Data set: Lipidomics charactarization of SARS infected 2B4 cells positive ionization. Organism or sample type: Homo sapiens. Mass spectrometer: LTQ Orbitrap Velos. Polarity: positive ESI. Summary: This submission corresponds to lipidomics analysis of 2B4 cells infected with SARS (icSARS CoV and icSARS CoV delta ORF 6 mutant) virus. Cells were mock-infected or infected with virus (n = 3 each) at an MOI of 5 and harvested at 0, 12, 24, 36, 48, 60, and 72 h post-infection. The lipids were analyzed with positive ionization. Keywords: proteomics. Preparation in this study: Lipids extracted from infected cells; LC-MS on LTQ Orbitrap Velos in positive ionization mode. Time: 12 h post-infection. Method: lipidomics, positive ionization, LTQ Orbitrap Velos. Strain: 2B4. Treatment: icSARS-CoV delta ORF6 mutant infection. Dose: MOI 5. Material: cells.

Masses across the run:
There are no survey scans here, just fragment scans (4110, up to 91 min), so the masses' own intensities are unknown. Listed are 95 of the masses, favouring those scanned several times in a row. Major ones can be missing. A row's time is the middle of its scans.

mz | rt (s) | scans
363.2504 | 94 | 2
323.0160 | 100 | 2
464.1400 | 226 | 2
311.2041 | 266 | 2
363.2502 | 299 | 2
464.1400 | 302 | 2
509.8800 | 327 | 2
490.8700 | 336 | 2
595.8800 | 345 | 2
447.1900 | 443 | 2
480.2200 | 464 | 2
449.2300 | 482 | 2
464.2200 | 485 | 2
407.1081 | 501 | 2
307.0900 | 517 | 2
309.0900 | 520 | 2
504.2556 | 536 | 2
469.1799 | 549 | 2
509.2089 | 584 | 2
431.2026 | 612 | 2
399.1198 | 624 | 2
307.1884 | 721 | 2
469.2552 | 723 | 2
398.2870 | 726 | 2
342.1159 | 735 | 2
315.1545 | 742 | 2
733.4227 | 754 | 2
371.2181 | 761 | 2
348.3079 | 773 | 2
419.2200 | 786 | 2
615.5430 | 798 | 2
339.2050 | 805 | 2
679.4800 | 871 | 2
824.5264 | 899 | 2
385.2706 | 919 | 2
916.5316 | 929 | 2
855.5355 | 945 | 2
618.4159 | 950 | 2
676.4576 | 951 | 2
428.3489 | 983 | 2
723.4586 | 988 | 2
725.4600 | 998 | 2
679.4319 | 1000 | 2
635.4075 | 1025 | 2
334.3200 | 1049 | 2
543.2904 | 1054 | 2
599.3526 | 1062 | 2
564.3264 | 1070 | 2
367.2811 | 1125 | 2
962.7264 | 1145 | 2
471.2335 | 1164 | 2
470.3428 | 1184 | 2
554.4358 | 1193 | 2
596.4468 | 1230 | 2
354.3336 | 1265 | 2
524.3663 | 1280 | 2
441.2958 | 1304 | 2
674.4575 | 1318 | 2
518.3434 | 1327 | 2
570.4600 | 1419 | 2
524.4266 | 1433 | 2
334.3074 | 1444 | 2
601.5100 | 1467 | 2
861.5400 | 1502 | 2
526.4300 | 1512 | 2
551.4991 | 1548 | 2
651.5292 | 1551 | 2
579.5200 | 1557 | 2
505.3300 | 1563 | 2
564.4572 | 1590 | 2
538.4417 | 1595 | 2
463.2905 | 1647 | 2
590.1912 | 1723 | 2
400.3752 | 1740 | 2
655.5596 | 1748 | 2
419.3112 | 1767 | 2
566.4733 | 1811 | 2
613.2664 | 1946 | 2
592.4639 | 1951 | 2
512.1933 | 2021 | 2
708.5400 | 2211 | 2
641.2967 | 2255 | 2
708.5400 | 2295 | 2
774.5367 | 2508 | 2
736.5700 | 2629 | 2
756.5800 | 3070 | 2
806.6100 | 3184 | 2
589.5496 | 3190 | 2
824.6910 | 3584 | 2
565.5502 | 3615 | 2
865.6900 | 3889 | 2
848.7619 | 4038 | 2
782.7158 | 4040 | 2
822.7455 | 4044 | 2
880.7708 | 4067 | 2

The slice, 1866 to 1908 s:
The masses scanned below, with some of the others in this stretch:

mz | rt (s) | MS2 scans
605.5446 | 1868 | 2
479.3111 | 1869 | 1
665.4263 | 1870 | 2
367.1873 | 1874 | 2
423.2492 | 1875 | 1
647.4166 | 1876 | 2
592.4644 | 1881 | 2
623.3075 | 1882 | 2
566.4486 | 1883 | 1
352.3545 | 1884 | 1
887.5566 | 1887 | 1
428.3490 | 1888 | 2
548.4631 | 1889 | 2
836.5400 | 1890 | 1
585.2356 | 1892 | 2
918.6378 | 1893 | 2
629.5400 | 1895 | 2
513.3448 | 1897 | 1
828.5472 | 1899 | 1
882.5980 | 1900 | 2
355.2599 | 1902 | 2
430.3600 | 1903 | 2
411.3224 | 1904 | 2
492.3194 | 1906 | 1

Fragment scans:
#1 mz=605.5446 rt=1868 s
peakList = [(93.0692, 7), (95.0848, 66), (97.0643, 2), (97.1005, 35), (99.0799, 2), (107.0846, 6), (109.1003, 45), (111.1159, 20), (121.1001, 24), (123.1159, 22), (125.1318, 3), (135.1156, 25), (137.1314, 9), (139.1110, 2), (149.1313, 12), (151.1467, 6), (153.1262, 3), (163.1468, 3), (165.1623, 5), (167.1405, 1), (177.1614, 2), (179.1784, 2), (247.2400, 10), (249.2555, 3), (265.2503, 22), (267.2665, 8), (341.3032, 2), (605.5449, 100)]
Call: Likely formula C39H74O5 ([M+H-H2O]+, ion C39H73O4+). Class: Glycerolipids.
Assigned peaks: 93.0692: C7H9+ | 95.0848: C7H11+ | 97.1005: C7H13+ | 107.0846: C8H11+ | 109.1003: C8H13+ | 111.1159: C8H15+ | 121.1001: C9H13+ | 123.1159: C9H15+ | 125.1318: C9H17+ | 135.1156: C10H15+ | 137.1314: C10H17+ | 149.1313: C11H17+ | 151.1467: C11H19+ | 153.1262: C10H17O+ | 163.1468: C12H19+ | 165.1623: C12H21+ | 247.2400: C18H31+ | 249.2555: C18H33+ | 265.2503: C18H33O+ | 267.2665: C18H35O+ | 605.5449: C39H73O4+ (precursor)

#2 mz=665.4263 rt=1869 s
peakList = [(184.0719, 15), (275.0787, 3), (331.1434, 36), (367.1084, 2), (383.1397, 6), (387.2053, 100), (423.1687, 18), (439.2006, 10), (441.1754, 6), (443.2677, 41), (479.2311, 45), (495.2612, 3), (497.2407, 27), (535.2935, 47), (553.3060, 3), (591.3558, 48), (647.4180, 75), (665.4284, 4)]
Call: Mass differences fit H2O to 647.4180. Candidate ion formulas, none certain: C41H62O5P+, score 0.35; C43H57N2O4+, score 0.16.

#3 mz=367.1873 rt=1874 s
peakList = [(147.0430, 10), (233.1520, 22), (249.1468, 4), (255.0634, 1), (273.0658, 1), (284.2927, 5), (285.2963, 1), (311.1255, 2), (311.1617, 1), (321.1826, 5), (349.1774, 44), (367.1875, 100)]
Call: Ion formula C23H27O4+; adduct and structure open.
Assigned peaks: 147.0430: C9H7O2+ | 233.1520: C15H21O2+ | 249.1468: C15H21O3+ | 321.1826: C22H25O2+ | 349.1774: C23H25O3+ | 367.1875: C23H27O4+ (precursor)

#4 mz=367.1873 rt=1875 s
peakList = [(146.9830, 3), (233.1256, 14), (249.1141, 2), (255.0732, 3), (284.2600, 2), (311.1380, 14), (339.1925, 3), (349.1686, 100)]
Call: Ion formula C23H27O4+; adduct and structure open. This scan alone may not settle the call. Some main peaks are unassigned, so the spectrum may be mixed.

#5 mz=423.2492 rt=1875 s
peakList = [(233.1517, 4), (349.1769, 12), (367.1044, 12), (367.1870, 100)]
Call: Mass differences fit C4H8 to 367.1870. Candidate ion formulas, none certain: C27H35O4+, score 0.84. If C27H35O4+: fragment formulas: 367.1870 C23H27O4+, 349.1769 C23H25O3+.

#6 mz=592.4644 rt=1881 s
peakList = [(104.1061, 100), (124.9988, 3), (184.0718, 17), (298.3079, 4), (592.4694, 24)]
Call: Likely formula C32H66NO6P ([M+H]+, ion C32H67NO6P+). Class: Glycerophospholipids.
Assigned peaks: 104.1061: C5H14NO+ | 184.0718: C5H15NO4P+ | 298.3079: C19H40NO+ | 592.4694: C32H67NO6P+ (precursor)

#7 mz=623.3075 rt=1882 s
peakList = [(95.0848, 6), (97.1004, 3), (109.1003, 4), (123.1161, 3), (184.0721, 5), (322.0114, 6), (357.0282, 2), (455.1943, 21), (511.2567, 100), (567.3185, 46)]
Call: Fragments with one fitting formula: 95.0848 C7H11+. Candidate ion formulas, none certain: C26H47N4O13+, score 0.09.

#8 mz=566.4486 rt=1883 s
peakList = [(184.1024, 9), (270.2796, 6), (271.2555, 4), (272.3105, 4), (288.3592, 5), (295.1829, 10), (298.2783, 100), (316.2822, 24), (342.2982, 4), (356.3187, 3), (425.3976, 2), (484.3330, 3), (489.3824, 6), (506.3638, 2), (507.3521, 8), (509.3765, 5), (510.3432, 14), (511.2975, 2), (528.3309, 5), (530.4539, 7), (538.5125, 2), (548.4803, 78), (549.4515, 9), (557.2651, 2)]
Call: Ion formula C30H65NO6P+; adduct and structure open. This scan alone may not settle the call.

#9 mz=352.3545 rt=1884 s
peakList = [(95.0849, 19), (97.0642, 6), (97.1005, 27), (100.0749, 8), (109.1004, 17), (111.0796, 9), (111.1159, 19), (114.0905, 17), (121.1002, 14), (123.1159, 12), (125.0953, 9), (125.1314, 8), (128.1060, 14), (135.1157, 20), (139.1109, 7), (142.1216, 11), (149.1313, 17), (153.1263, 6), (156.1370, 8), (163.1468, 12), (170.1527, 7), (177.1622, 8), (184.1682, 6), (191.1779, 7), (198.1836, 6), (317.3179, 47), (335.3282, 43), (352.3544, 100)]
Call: Tentatively the lipid FA 23:1 amide (C23H45NO, [M+H]+).
Assigned peaks: 95.0849: C7H11+ | 97.0642: C6H9O+ | 97.1005: C7H13+ | 100.0749: C5H10NO+ | 109.1004: C8H13+ | 111.0796: C7H11O+ | 111.1159: C8H15+ | 114.0905: C6H12NO+ | 121.1002: C9H13+ | 123.1159: C9H15+ | 125.0953: C8H13O+ | 125.1314: C9H17+ | 128.1060: C7H14NO+ | 135.1157: C10H15+ | 139.1109: C9H15O+ | 142.1216: C8H16NO+ | 149.1313: C11H17+ | 153.1263: C10H17O+ | 156.1370: C9H18NO+ | 163.1468: C12H19+ | 170.1527: C10H20NO+ | 177.1622: C13H21+ | 184.1682: C11H22NO+ | 191.1779: C14H23+ | 198.1836: C12H24NO+ | 317.3179: C23H41+ | 335.3282: C23H43O+ | 352.3544: C23H46NO+ (precursor)

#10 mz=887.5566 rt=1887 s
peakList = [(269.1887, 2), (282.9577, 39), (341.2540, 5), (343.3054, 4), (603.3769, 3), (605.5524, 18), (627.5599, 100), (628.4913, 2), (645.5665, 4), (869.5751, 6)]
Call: Tentatively the lipid PI 38:4 (C47H83O13P, [M+H]+). This scan alone may not settle the call.

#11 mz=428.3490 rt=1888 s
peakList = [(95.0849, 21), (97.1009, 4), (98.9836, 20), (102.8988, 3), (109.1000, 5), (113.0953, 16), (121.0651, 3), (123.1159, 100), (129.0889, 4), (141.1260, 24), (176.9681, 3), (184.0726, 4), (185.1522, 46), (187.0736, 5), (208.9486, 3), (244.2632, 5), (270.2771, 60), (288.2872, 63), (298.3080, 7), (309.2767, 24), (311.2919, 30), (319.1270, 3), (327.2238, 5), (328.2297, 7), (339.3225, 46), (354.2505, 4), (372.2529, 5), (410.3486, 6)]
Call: Candidate ion formulas, none certain: C28H46NO2+, score 0.79. The first would be C28H45NO2 as [M+H]+. If C28H46NO2+: assigned ions: 339.3225 C22H43O2+, 311.2919 C20H39O2+, 309.2767 C20H37O2+, 298.3080 C19H40NO+, 288.2872 C17H38NO2+, 270.2771 C17H36NO+, 187.0736 C12H11O2+, 185.1522 C11H21O2+, 141.1260 C9H17O+, 123.1159 C9H15+, 113.0953 C7H13O+, 109.1000 C8H13+, 95.0849 C7H11+.

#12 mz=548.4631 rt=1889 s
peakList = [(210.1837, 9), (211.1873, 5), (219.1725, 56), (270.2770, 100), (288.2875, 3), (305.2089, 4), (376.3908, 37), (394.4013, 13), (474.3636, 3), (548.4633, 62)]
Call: Level 4: C34H62NO4+.
Assigned peaks: 210.1837: C13H24NO+ | 219.1725: C15H23O+ | 270.2770: C17H36NO+ | 376.3908: C26H50N+ | 394.4013: C26H52NO+ | 548.4633: C34H62NO4+ (precursor)

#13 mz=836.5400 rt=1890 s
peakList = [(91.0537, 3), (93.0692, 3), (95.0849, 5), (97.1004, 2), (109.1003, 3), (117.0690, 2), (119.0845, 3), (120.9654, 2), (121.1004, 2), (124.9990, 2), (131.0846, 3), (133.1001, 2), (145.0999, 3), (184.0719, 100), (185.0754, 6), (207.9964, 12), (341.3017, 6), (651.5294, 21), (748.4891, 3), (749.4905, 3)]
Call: Likely formula C46H78NO10P ([M+H]+, ion C46H79NO10P+). Class: Glycerophospholipids.
Assigned peaks: 95.0849: C7H11+ | 184.0719: C5H15NO4P+ | 341.3017: C21H41O3+

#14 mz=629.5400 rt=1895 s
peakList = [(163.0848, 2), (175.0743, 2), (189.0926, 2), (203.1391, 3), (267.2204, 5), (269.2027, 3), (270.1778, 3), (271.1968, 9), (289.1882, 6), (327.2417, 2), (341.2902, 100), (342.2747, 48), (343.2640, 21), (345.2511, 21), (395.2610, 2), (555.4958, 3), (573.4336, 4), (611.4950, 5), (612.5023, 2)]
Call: Candidate ion formulas, none certain: C36H73N2O6+, score 0.18.

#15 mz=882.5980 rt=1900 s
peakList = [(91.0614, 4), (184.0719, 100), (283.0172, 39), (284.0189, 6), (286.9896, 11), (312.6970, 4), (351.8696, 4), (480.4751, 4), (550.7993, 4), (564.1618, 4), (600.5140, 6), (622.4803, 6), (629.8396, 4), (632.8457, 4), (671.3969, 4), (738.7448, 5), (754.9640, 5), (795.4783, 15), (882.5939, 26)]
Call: PC 44:10, C52H84NO8P, [M+H]+; phosphatidylcholine by its class-specific fragments. Sum composition; the individual chains are not resolved.
Assigned peaks: 184.0719: C5H15NO4P+ | 622.4803: C40H64NO4+ | 882.5939: C52H85NO8P+ (precursor)

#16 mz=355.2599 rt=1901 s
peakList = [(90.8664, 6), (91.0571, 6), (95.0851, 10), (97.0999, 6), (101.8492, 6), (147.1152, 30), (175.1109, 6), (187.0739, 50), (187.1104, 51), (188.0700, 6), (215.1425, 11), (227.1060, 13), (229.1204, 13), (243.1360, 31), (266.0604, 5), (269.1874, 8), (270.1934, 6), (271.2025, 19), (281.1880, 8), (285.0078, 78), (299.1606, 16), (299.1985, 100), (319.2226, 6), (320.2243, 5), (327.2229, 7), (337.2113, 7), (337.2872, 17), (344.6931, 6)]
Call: Tentative composition C24H35O2+. This scan alone may not settle the call.
Assigned peaks: 95.0851: C7H11+ | 97.0999: C7H13+ | 147.1152: C11H15+ | 175.1109: C12H15O+ | 187.0739: C12H11O2+ | 187.1104: C13H15O+ | 215.1425: C15H19O+ | 227.1060: C15H15O2+ | 229.1204: C15H17O2+ | 243.1360: C16H19O2+ | 269.1874: C19H25O+ | 271.2025: C19H27O+ | 281.1880: C20H25O+ | 299.1985: C20H27O2+

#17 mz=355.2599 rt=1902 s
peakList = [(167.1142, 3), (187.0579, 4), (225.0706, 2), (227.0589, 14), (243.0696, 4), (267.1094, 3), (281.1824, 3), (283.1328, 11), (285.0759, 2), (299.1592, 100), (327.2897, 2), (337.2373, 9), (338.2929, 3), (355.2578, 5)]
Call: Tentative composition C24H35O2+. This scan alone may not settle the call. Some main peaks are unassigned, so the spectrum may be mixed.

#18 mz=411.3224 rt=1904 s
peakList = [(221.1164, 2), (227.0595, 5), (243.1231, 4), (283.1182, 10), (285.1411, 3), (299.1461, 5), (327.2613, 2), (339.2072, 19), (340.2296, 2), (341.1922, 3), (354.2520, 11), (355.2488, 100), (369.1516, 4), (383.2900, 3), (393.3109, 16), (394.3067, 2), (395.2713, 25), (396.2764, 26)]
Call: Tentative composition C28H43O2+. This scan alone may not settle the call. Some main peaks are unassigned, so the spectrum may be mixed.

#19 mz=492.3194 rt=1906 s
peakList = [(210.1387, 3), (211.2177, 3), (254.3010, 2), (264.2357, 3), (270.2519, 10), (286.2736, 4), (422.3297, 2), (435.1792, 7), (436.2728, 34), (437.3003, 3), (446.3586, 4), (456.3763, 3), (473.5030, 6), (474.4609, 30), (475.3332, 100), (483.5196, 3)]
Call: Tentative composition C28H47NO4P+. Another ion of the same compound would help confirm this.

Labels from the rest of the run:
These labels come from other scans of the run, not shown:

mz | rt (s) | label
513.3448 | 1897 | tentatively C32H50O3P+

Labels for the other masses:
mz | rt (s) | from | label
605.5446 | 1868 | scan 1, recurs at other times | probably C39H74O5 [M+H-H2O]+ (perhaps background, or a peak's tail)
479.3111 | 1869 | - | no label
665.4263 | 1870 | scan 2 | no label
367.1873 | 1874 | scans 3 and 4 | C23H27O4+
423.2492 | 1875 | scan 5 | no label
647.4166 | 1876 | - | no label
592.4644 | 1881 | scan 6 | probably C32H66NO6P [M+H]+
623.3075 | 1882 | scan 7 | no label
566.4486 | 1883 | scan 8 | probably C30H65NO6P+
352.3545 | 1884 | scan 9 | tentatively FA 23:1 amide, C23H45NO [M+H]+, usually a lab contaminant
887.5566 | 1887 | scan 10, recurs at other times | tentatively PI 38:4, C47H83O13P [M+H]+ (perhaps background, or a peak's tail)
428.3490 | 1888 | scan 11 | no label
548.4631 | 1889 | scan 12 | C34H62NO4+
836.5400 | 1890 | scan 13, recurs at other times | probably C46H78NO10P [M+H]+ (perhaps background, or a peak's tail)
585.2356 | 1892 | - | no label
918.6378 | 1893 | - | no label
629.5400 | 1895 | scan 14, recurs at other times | no label (perhaps background, or a peak's tail)
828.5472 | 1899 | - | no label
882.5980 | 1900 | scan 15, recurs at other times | PC 44:10, C52H84NO8P [M+H]+ (perhaps background, or a peak's tail)
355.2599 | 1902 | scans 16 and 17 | tentatively C24H35O2+
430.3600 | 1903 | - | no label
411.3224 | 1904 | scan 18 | tentatively C28H43O2+ (the spectrum may be mixed)
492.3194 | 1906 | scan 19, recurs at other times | tentatively C28H47NO4P+ (perhaps background, or a peak's tail)